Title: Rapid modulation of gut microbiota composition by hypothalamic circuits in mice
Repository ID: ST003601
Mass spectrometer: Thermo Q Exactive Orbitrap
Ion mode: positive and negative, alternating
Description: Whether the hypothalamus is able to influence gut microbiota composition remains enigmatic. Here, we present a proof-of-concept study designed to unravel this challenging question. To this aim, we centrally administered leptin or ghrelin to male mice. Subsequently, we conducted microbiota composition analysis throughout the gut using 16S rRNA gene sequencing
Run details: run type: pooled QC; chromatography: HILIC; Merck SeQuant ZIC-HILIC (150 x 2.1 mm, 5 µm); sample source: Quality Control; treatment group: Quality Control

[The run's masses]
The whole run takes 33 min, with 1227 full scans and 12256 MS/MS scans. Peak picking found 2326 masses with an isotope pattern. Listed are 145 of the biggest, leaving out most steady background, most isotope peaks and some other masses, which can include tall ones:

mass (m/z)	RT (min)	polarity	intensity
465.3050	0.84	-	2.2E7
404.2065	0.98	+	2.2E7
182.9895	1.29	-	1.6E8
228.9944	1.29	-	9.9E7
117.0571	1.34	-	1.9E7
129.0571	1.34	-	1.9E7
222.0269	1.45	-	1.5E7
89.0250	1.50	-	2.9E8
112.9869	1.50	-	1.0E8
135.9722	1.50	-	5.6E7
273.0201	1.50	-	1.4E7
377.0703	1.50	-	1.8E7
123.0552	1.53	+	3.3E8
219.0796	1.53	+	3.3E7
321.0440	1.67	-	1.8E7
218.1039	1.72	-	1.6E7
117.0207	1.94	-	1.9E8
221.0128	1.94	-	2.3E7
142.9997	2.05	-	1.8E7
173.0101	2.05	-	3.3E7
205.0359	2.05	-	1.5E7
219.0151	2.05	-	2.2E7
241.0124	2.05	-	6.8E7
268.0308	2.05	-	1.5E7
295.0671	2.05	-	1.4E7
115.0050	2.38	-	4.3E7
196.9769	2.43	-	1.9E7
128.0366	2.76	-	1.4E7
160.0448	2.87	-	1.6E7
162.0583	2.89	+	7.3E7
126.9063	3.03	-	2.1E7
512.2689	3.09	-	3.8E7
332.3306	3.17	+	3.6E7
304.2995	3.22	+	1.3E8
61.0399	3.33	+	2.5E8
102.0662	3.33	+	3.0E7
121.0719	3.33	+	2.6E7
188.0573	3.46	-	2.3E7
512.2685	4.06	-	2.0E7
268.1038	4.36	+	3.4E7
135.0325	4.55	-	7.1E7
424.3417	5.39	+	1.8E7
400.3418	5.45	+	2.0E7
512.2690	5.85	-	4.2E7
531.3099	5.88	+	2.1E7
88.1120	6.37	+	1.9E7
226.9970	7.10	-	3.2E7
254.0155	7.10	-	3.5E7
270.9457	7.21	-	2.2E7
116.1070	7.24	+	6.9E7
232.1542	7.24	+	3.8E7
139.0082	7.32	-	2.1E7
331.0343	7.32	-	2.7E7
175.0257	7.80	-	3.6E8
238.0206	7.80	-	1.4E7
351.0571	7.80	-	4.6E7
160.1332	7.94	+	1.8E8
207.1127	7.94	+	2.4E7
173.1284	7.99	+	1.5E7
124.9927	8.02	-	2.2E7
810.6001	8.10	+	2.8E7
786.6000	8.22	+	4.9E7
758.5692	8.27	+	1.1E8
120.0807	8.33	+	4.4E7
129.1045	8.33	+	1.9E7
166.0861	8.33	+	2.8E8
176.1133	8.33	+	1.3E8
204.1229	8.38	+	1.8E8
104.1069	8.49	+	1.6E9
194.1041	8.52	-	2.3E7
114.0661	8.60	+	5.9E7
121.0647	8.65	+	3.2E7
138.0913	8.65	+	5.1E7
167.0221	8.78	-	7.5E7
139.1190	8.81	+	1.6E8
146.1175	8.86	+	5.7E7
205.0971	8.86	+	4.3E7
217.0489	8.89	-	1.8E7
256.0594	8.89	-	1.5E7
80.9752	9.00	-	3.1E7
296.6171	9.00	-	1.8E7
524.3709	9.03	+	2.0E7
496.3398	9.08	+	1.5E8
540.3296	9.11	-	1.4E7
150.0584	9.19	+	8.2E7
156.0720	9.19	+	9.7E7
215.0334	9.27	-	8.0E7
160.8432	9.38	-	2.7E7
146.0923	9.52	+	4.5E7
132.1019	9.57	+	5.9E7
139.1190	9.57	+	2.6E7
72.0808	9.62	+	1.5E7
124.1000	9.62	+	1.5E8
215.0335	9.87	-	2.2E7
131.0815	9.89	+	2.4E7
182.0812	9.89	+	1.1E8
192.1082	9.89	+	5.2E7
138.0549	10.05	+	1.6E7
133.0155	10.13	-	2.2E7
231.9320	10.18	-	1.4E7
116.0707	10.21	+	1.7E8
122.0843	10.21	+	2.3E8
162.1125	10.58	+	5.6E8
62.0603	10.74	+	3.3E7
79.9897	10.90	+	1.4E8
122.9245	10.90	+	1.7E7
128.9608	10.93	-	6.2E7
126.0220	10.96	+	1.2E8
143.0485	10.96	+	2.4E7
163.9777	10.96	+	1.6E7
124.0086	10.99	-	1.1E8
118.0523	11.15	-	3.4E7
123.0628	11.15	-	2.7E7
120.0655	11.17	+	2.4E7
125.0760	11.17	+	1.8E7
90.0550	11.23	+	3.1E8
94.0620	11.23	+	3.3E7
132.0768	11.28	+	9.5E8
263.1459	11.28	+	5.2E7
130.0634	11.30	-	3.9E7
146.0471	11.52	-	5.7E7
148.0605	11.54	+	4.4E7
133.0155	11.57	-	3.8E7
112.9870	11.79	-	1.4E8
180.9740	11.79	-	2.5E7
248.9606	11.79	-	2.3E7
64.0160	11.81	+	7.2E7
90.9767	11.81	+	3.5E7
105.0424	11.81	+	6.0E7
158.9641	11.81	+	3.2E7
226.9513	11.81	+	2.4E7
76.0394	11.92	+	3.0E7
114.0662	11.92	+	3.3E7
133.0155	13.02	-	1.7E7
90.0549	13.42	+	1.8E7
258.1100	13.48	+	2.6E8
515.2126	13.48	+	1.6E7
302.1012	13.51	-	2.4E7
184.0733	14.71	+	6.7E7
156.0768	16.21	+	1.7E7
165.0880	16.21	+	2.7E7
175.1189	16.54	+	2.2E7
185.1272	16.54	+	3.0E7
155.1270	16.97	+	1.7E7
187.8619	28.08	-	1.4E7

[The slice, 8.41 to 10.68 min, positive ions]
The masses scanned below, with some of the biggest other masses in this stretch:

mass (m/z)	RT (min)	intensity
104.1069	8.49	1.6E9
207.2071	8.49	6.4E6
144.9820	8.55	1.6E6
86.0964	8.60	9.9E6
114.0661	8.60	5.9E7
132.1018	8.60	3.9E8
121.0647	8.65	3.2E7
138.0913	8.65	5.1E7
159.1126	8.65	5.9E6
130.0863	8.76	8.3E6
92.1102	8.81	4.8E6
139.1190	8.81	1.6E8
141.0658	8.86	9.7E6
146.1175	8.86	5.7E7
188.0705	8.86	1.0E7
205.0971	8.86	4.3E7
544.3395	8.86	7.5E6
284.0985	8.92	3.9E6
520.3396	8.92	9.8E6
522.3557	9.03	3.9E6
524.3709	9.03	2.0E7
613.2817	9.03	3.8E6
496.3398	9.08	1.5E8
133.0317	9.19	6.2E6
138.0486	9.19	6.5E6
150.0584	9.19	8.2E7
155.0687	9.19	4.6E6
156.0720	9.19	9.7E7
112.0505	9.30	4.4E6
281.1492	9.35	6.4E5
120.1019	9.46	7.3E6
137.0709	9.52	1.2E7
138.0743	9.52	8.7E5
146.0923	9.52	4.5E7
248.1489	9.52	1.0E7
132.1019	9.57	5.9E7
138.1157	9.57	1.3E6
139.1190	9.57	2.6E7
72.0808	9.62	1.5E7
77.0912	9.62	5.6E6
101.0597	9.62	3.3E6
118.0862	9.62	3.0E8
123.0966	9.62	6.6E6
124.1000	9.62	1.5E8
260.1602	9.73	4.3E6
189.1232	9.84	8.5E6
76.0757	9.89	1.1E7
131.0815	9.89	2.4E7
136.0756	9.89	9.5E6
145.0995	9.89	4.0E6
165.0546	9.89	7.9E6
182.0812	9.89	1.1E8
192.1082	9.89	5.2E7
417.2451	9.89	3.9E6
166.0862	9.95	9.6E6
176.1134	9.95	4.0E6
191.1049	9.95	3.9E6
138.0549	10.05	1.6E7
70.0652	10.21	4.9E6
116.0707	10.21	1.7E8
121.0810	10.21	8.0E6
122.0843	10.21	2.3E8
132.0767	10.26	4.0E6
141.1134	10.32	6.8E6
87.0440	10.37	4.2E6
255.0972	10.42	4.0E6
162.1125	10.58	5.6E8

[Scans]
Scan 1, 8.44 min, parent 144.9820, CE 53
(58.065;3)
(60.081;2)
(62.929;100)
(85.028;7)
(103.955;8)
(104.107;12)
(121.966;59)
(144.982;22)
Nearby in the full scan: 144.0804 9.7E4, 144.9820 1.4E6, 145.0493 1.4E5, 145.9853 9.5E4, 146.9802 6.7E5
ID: Reads as inorganic or metal-containing ion. (p = 0.80)

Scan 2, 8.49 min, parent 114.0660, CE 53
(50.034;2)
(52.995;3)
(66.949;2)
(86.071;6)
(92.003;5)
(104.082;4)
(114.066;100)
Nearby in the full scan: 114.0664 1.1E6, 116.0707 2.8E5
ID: Ion formula probably C4H8N3O+.

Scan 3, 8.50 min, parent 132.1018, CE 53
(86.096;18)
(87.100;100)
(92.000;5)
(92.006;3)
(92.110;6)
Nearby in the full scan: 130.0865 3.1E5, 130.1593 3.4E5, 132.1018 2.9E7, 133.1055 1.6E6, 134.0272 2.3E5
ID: Ion C6H14NO2+, likely [M+H]+ of C6H13NO2; structure open. Much of the strong signal is not assigned to this ion.

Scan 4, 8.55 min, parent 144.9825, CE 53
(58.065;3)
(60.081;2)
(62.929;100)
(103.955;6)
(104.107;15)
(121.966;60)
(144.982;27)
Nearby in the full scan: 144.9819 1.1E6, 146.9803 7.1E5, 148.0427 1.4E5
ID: Reads as inorganic or metal-containing ion. (p = 0.80)

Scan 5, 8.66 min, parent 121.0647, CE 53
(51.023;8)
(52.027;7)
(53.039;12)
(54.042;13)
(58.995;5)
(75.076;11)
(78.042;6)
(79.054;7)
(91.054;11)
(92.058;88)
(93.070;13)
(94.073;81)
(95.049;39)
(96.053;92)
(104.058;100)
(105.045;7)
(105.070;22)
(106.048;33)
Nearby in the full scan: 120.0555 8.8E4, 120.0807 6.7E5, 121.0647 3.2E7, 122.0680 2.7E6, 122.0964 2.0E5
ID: Composition C8H9O+; not identified further. Much of the strong signal is not assigned to this ion.

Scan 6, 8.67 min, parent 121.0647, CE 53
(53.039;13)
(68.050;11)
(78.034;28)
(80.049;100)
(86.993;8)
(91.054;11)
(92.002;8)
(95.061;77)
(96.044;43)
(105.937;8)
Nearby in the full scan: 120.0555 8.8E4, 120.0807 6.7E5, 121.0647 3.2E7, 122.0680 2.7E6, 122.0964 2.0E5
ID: Composition C8H9O+; not identified further. A better scan would help confirm this. Much of the strong signal is not assigned to this ion.

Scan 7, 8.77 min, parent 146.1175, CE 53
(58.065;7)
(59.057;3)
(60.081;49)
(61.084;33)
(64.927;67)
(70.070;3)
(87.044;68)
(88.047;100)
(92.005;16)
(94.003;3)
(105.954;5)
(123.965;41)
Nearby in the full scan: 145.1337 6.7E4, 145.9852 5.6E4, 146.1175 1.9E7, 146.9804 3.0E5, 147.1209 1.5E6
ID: Composition C7H16NO2+; not identified further. Much of the strong signal is not assigned to this ion.

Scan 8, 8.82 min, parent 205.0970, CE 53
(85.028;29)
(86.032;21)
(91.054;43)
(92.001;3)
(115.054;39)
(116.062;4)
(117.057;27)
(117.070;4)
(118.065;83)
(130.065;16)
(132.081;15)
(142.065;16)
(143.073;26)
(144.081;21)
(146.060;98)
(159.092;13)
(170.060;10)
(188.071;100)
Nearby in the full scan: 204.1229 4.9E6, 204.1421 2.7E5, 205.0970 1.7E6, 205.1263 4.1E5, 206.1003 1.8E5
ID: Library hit: Tryptophan; C11H12N2O2; [M+H]+; NC(Cc1c[nH]c2ccccc12)C(=O)O.
Peak assignments: 188.071 C11H10NO2+ (loss of NH3); 170.060 C11H8NO+ (loss of H2O + NH3); 159.092 C10H11N2+ tryptophan immonium; 146.060 C9H8NO+ (loss of C2H5NO); 144.081 C10H10N+ (loss of CH3NO2); 143.073 C10H9N+•; 142.065 C10H8N+ (loss of CH5NO2); 132.081 C9H10N+ from *Cc1c[nH]c2ccccc12; 130.065 C9H8N+ indolylmethyl (quinolinium); 118.065 C8H8N+ from *c1c[nH]c2ccccc12; 117.057 C8H7N+•; 115.054 C9H7+ (loss of C2H6N2O2); 91.054 C7H7+

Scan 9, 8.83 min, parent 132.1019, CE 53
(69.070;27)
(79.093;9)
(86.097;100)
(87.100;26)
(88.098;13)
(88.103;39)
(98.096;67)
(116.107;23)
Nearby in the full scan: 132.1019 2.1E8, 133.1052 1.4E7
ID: Ion C6H14NO2+, likely [M+H]+ of C6H13NO2; structure open.

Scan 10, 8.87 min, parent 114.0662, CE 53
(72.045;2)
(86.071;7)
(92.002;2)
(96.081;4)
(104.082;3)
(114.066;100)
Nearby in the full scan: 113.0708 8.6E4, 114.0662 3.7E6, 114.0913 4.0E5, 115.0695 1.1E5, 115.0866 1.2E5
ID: Ion C4H8N3O+, likely [M+H]+ of C4H7N3O; structure open.

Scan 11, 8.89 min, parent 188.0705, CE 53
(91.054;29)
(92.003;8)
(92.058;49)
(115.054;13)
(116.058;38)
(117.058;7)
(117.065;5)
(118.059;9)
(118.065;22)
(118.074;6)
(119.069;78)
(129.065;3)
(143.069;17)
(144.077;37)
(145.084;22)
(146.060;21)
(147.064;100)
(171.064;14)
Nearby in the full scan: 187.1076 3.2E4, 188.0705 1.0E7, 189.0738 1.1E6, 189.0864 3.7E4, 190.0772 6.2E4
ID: Elutes with scan 8, and the two masses fit one molecule, C11H12N2O2, as [M+H]+ there and [M+H-NH3]+ here. The ion is then C11H10NO2+.

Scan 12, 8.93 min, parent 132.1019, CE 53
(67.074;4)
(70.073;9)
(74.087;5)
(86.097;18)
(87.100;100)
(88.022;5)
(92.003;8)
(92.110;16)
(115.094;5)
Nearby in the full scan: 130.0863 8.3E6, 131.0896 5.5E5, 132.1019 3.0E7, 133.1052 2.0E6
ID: Ion C6H14NO2+, likely [M+H]+ of C6H13NO2; structure open. Much of the strong signal is not assigned to this ion.

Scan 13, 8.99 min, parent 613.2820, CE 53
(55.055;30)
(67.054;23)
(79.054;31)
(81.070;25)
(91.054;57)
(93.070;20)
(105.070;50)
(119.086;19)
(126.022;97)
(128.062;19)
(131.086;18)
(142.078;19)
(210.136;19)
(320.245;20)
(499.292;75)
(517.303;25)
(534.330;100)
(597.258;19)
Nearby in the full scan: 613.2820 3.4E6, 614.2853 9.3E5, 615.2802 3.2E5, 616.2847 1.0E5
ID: Not annotated.

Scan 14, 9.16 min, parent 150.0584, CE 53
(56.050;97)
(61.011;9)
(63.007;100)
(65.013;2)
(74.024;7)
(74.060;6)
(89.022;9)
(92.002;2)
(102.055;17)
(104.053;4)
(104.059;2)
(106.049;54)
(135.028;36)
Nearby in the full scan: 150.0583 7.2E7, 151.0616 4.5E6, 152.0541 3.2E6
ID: Composition C5H12NO2S+; not identified further. Much of the strong signal is not assigned to this ion.

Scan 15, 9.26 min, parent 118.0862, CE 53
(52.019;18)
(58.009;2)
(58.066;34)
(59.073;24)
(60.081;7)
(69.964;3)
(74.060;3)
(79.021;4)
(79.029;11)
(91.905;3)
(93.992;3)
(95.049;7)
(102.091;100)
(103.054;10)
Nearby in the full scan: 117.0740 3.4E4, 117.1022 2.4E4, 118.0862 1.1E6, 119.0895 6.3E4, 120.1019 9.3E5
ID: Composition C5H12NO2+; not identified further.

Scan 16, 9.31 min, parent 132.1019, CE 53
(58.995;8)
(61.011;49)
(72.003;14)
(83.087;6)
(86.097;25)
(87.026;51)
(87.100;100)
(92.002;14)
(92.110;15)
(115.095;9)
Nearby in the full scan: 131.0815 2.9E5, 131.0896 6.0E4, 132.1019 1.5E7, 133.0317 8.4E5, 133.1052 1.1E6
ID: Ion C6H14NO2+, likely [M+H]+ of C6H13NO2; structure open. Much of the strong signal is not assigned to this ion.

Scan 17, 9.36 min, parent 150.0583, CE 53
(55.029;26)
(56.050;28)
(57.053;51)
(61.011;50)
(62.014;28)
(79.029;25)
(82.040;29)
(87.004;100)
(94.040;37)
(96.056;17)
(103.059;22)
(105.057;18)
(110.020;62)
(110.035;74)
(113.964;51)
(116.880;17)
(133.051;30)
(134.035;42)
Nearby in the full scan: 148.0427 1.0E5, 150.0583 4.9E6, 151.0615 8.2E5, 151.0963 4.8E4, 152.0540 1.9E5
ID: Ion formula probably C5H12NO2S+. A better scan would help confirm this. Much of the strong signal is not assigned to this ion.

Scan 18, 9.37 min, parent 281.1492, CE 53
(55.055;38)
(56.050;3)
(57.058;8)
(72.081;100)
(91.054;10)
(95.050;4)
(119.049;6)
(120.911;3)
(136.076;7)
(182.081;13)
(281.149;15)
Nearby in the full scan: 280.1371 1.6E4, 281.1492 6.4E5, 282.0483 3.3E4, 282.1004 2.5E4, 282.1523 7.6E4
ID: Val-Tyr, C14H20N2O4, [M+H]+, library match (level 2). SMILES CC(C)C(N)C(=O)NC(Cc1ccc(O)cc1)C(=O)O.
Peak assignments: 281.149 C14H21N2O4+ precursor; 182.081 C9H12NO3+ from *NC(Cc1ccc(O)cc1)C(=O)O; 136.076 C8H10NO+ tyrosine immonium; 119.049 C8H7O+; 95.050 C6H7O+ from *c1ccc(O)cc1; 91.054 C7H7+ benzyl/tropylium; 72.081 C4H10N+ valine immonium; 56.050 C3H6N+; 55.055 C4H7+

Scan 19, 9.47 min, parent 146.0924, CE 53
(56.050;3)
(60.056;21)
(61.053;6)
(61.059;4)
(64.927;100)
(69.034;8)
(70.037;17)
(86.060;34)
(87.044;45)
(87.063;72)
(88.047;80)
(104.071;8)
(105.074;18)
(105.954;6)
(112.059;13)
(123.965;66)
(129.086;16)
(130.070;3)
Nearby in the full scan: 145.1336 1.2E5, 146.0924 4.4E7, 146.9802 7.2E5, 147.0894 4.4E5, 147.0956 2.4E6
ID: Ion C5H12N3O2+, likely [M+H]+ of C5H11N3O2; structure open. Much of the strong signal is not assigned to this ion.

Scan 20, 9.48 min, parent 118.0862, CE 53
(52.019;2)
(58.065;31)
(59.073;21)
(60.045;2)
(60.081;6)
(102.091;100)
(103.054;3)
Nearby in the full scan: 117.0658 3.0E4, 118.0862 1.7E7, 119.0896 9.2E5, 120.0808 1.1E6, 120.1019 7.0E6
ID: Composition C5H12NO2+; not identified further.

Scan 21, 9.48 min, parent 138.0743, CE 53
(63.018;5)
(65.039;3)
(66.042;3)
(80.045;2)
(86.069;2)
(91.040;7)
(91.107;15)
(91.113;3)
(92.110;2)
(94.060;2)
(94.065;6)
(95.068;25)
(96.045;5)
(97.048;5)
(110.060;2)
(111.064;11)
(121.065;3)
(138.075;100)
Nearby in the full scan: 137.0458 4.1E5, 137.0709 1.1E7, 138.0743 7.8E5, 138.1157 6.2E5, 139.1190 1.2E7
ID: Composition C7H9N2O+; not identified further. The selected precursor is its M+1 isotope peak. The spectrum may be mixed.

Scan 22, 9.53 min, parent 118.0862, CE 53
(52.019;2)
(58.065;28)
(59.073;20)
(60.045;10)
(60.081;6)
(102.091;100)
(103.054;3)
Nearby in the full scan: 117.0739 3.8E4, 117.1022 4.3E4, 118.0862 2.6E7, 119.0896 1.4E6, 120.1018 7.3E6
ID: Composition C5H12NO2+; not identified further.

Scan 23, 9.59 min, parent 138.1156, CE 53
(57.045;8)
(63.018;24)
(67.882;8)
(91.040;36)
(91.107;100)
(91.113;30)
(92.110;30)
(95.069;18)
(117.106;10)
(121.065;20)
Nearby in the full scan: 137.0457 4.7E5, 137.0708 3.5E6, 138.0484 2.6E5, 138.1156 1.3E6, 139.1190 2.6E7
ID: No confident match or formula.

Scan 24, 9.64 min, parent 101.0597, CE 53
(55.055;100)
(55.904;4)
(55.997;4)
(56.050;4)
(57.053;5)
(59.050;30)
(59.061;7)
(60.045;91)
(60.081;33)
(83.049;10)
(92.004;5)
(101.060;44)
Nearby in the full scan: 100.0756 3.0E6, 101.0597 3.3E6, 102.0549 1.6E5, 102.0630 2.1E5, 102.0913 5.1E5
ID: Ion C5H9O2+, likely [M+H]+ of C5H8O2; structure open. (p = 0.99).
Possible structures for C5H8O2 [M+H]+ (probability): 5-valerolactone, O=C1CCCCO1 0.38; 4-pentenoic acid, C=CCCC(=O)O 0.12; Gamma-Valerolactone, CC1CCC(=O)O1 0.07; not listed 0.43
Peak assignments: 101.060 C5H9O2+ precursor; 83.049 C5H7O+ (loss of H2O); 59.050 C3H7O+ (loss of C2H2O); 55.055 C4H7+ (loss of CH2O2)

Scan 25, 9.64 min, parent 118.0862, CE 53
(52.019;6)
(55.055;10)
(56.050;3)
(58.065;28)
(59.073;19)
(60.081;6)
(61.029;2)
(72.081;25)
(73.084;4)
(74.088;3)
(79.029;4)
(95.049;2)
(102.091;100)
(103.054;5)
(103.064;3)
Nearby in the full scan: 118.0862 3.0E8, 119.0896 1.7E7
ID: Composition C5H12NO2+; not identified further.

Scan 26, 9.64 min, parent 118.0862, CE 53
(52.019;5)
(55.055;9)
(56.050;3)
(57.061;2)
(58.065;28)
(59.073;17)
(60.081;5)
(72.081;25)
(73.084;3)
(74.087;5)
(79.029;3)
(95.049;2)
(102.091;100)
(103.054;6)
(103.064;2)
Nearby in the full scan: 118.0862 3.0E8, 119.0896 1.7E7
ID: Composition C5H12NO2+; not identified further.

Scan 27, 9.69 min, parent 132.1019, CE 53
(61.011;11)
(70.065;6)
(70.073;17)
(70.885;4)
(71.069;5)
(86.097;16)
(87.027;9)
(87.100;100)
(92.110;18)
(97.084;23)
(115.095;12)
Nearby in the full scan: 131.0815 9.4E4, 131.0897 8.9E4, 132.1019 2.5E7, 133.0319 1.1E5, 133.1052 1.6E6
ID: Composition C6H14NO2+; not identified further. May be an in-source fragment. Much of the strong signal is not assigned to this ion.

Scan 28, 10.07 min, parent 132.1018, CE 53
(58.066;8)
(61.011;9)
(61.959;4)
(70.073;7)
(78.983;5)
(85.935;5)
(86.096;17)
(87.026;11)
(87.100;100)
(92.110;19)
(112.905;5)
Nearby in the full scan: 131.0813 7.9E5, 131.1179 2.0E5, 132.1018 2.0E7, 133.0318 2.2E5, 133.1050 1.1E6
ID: Ion C6H14NO2+, likely [M+H]+ of C6H13NO2; structure open. Much of the strong signal is not assigned to this ion.

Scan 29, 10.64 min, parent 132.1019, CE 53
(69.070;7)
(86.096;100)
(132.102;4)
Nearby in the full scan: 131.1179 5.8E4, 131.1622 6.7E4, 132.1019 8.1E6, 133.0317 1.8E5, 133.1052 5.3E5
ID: Ion C6H14NO2+, likely [M+H]+ of C6H13NO2; structure open. (p = 0.79). Class: Carboxylic acids and derivatives.
Possible structures for C6H13NO2 [M+H]+ (probability): Leucine, CC(C)CC(N)C(=O)O 0.27; Norleucine, CCCCC(N)C(=O)O 0.04; Isoleucine, CCC(C)C(N)C(=O)O 0.03; not listed 0.66
Peak assignments: 132.102 C6H14NO2+ precursor; 86.096 C5H12N+ (loss of CH2O2); 69.070 C5H9+ (loss of CH5NO2)

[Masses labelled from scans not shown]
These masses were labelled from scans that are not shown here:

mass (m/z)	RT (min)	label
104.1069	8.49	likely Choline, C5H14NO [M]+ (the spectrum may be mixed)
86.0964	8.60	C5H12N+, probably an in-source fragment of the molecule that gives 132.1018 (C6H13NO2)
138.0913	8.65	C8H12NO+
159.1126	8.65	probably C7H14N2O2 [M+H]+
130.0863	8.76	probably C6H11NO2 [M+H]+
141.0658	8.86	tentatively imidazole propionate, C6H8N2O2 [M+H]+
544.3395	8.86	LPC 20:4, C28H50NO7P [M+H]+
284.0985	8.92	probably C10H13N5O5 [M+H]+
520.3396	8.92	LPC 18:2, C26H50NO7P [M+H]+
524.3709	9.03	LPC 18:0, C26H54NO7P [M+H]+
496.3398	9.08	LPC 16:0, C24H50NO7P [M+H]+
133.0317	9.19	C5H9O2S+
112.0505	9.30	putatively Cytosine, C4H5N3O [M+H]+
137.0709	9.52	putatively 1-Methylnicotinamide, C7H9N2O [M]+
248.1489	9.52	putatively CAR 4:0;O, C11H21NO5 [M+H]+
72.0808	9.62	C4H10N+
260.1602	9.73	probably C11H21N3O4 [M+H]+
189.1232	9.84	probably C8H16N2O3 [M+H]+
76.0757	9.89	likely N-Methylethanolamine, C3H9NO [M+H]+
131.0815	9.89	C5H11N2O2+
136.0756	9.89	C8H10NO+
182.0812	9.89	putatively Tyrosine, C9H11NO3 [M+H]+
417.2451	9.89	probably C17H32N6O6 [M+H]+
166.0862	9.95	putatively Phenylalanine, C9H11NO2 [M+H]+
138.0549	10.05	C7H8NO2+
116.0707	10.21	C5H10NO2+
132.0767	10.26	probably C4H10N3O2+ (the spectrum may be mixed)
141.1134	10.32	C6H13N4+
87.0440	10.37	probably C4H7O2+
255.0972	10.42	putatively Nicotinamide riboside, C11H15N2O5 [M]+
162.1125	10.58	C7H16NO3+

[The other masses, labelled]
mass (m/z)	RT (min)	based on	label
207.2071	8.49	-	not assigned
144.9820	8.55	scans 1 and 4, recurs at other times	probably an inorganic or metal-containing ion (perhaps background, or a peak's tail)
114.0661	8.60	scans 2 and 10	probably C4H7N3O [M+H]+
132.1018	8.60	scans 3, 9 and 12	probably C6H13NO2 [M+H]+ (the spectrum may be mixed)
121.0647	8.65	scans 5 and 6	probably C8H9O+ (the spectrum may be mixed)
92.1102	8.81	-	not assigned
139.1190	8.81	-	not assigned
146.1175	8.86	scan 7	probably C7H16NO2+ (the spectrum may be mixed)
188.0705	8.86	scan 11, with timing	probably [M+H-NH3]+ of the molecule that gives 205.0971 (putatively Tryptophan)
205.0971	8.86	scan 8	putatively Tryptophan, C11H12N2O2 [M+H]+
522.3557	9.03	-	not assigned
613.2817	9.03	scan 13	not assigned
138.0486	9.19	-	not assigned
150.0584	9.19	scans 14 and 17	probably C5H12NO2S+ (the spectrum may be mixed)
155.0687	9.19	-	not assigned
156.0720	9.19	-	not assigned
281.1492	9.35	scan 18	putatively Val-Tyr, C14H20N2O4 [M+H]+
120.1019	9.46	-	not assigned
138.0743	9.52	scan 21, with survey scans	probably an isotope peak of 137.0709
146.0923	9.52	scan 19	probably C5H11N3O2 [M+H]+ (the spectrum may be mixed)
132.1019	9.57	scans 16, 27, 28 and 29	probably C6H13NO2 [M+H]+ (the spectrum may be mixed)
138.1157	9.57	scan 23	not assigned
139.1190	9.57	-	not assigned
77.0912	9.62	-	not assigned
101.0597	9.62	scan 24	probably C5H8O2 [M+H]+
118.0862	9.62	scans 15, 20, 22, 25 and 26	probably C5H12NO2+
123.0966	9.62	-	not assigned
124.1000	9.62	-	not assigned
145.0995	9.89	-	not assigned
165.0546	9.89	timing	probably [M+H-NH3]+ of the molecule that gives 182.0812 (putatively Tyrosine)
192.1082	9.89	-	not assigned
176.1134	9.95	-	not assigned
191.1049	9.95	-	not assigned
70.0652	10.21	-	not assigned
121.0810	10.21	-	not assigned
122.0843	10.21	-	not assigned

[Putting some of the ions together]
- At 8.60 min, 2 masses probably come from one molecule, C6H13NO2: 132.1018 [M+H]+ and 86.0964 fragment.
- At 8.86 min, 2 masses probably come from one molecule, putatively Tryptophan (C11H12N2O2): 205.0971 [M+H]+ and 188.0705 [M+H-NH3]+.
- At 9.89 min, 2 masses probably come from one molecule, putatively Tyrosine (C9H11NO3): 182.0812 [M+H]+ and 165.0546 [M+H-NH3]+.